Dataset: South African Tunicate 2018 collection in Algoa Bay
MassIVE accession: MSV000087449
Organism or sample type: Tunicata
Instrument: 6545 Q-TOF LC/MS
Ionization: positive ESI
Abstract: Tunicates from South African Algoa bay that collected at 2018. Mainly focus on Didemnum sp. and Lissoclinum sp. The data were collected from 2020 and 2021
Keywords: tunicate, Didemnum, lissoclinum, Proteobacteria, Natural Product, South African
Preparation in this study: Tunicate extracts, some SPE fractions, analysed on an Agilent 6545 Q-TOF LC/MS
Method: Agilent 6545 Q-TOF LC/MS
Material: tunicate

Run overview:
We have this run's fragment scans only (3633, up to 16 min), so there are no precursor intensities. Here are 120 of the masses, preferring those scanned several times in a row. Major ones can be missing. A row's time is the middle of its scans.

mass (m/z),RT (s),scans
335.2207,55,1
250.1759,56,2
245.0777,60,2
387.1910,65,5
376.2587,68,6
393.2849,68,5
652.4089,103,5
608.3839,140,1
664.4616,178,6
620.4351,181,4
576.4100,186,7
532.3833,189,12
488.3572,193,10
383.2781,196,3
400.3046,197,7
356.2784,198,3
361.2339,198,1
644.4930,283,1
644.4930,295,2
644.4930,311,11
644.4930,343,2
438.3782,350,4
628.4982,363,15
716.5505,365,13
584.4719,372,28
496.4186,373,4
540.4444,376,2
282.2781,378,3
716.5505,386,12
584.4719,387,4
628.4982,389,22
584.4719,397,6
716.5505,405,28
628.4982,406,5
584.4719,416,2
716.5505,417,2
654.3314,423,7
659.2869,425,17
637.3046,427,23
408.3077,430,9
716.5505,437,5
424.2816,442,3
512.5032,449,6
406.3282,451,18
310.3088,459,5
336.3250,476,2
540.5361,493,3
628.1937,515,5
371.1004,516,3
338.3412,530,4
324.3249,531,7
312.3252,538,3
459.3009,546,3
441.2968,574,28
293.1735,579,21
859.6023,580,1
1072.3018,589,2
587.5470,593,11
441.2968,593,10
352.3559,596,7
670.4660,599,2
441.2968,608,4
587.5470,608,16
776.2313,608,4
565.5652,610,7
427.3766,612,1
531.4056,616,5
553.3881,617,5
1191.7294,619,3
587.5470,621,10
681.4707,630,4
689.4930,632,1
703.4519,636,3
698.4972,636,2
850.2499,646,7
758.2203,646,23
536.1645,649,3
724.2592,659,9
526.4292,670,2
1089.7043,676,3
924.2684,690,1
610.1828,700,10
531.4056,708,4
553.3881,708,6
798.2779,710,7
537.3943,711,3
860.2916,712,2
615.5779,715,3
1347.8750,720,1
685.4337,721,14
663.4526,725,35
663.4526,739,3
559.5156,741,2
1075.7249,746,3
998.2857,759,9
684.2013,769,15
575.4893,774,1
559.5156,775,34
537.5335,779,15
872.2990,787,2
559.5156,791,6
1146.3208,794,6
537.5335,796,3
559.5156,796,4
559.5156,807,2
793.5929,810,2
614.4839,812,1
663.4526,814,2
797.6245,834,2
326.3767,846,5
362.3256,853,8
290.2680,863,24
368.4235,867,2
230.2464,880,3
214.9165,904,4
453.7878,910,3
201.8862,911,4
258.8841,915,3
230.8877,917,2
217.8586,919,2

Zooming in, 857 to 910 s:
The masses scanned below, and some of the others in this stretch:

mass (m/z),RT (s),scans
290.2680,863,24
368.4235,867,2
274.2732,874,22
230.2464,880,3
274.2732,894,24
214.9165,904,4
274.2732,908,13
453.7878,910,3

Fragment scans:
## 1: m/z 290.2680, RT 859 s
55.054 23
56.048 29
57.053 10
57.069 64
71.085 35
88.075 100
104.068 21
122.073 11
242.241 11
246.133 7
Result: The ion is C16H36NO3+. Class: Organonitrogen compounds.
Peak assignments: 55.054 C4H7+; 57.069 C4H9+; 71.085 C5H11+; 88.075 C4H10NO+

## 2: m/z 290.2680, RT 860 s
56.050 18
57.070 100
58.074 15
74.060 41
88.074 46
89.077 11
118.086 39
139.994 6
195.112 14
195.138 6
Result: The ion is C16H36NO3+. Class: Organonitrogen compounds.
Peak assignments: 56.050 C3H6N+; 57.070 C4H9+; 74.060 C3H8NO+; 118.086 C5H12NO2+

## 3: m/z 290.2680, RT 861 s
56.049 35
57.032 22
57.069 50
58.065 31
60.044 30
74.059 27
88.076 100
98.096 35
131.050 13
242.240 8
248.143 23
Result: The ion is C16H36NO3+.
Peak assignments: 56.049 C3H6N+; 57.069 C4H9+; 58.065 C3H8N+; 60.044 C2H6NO+; 74.059 C3H8NO+; 88.076 C4H10NO+; 98.096 C6H12N+

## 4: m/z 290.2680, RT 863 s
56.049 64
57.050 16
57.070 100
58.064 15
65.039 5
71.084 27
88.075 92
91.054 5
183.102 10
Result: The ion is C16H36NO3+.
Peak assignments: 56.049 C3H6N+; 57.070 C4H9+; 58.064 C3H8N+; 65.039 C5H5+; 88.075 C4H10NO+; 91.054 C7H7+

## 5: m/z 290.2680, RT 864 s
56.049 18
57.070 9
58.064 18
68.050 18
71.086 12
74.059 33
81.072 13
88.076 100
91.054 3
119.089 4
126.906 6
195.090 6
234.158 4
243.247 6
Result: The ion is C16H36NO3+.
Peak assignments: 56.049 C3H6N+; 57.070 C4H9+; 68.050 C4H6N+; 71.086 C5H11+; 74.059 C3H8NO+; 88.076 C4H10NO+

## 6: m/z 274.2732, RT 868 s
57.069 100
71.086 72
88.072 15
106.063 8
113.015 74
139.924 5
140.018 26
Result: The ion is C16H36NO2+.
Peak assignments: 57.069 C4H9+; 71.086 C5H11+

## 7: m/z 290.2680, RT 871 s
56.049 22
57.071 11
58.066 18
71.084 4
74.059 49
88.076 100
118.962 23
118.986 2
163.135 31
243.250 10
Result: The ion is C16H36NO3+.
Peak assignments: 56.049 C3H6N+; 57.071 C4H9+; 58.066 C3H8N+; 74.059 C3H8NO+; 88.076 C4H10NO+

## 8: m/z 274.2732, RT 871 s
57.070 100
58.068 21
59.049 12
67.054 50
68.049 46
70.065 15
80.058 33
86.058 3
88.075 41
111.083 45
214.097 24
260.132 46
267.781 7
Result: Ion C16H36NO2+, likely [M+H]+ of C16H35NO2; structure open.
Peak assignments: 57.070 C4H9+; 59.049 C3H7O+; 67.054 C5H7+; 68.049 C4H6N+; 70.065 C4H8N+; 88.075 C4H10NO+

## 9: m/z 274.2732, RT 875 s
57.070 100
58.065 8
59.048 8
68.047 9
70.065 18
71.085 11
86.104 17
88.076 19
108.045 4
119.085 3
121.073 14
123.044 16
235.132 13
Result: The ion is C16H36NO2+.
Candidates, with the chance of each: Lauryldiethanolamine, CCCCCCCCCCCCN(CCO)CCO as [M+H]+ (0.16); 2-[2-ethyldecyl(2-hydroxyethyl)amino]ethanol, CCCCCCCCC(CC)CN(CCO)CCO as [M+H]+ (0.05); Palmitic acid, CCCCCCCCCCCCCCCC(=O)O as [M+NH4]+ (0.04); something else (0.75)
Peak assignments: 57.070 C4H9+; 58.065 C3H8N+; 70.065 C4H8N+; 71.085 C5H11+; 88.076 C4H10NO+

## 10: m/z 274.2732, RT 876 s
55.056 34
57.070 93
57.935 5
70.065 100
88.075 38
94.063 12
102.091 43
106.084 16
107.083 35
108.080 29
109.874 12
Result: The ion is C16H36NO2+.
Candidates, with the chance of each: Lauryldiethanolamine, CCCCCCCCCCCCN(CCO)CCO as [M+H]+ (0.16); 2-[2-ethyldecyl(2-hydroxyethyl)amino]ethanol, CCCCCCCCC(CC)CN(CCO)CCO as [M+H]+ (0.05); Palmitic acid, CCCCCCCCCCCCCCCC(=O)O as [M+NH4]+ (0.04); something else (0.75)
Peak assignments: 57.070 C4H9+; 70.065 C4H8N+; 88.075 C4H10NO+; 102.091 C5H12NO+

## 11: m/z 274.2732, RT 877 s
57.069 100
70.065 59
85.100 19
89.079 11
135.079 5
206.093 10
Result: Ion C16H36NO2+, likely [M+H]+ of C16H35NO2; structure open.
Candidates, with the chance of each: Lauryldiethanolamine, CCCCCCCCCCCCN(CCO)CCO as [M+H]+ (0.45); Ethyl myristate, CCCCCCCCCCCCCC(=O)OCC as [M+NH4]+ (0.03); something else (0.52)
Peak assignments: 57.069 C4H9+; 70.065 C4H8N+; 85.100 C6H13+

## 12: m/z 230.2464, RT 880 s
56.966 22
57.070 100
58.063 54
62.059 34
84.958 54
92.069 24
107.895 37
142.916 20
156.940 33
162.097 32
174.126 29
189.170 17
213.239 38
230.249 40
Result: Best ion formula, uncertain: C14H32NO+. A better scan would help confirm this. Much of the strong signal is not assigned to this ion.

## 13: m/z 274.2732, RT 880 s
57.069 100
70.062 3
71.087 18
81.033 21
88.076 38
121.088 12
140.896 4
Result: The ion is C16H36NO2+.
Candidates, with the chance of each: Lauryldiethanolamine, CCCCCCCCCCCCN(CCO)CCO as [M+H]+ (0.16); 2-[2-ethyldecyl(2-hydroxyethyl)amino]ethanol, CCCCCCCCC(CC)CN(CCO)CCO as [M+H]+ (0.05); Palmitic acid, CCCCCCCCCCCCCCCC(=O)O as [M+NH4]+ (0.04); something else (0.75)
Peak assignments: 57.069 C4H9+; 88.076 C4H10NO+

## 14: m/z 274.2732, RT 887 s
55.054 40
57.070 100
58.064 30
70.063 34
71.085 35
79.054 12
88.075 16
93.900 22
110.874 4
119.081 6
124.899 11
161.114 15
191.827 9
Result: Ion C16H36NO2+, likely [M+H]+ of C16H35NO2; structure open.
Candidates, with the chance of each: Lauryldiethanolamine, CCCCCCCCCCCCN(CCO)CCO as [M+H]+ (0.44); Palmitic acid, CCCCCCCCCCCCCCCC(=O)O as [M+NH4]+ (0.09); something else (0.47)
Peak assignments: 55.054 C4H7+; 57.070 C4H9+; 71.085 C5H11+; 79.054 C6H7+; 88.075 C4H10NO+

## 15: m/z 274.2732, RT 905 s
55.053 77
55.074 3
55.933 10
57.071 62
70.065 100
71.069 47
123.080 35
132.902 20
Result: The ion is C16H36NO2+.
Peak assignments: 55.053 C4H7+; 57.071 C4H9+; 70.065 C4H8N+

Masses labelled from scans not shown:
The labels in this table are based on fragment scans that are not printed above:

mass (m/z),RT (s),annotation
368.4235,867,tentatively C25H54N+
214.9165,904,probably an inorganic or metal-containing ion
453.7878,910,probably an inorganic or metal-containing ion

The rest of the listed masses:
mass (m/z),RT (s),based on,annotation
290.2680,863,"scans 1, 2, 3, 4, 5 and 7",C16H36NO3+
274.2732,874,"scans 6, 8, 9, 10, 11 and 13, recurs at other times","probably C16H35NO2 [M+H]+ (perhaps background, or a peak's tail)"
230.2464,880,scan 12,tentatively C14H32NO+ (the spectrum may be mixed)
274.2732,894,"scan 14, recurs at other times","probably C16H35NO2 [M+H]+ (perhaps background, or a peak's tail)"
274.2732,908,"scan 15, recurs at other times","C16H36NO2+ (perhaps background, or a peak's tail)"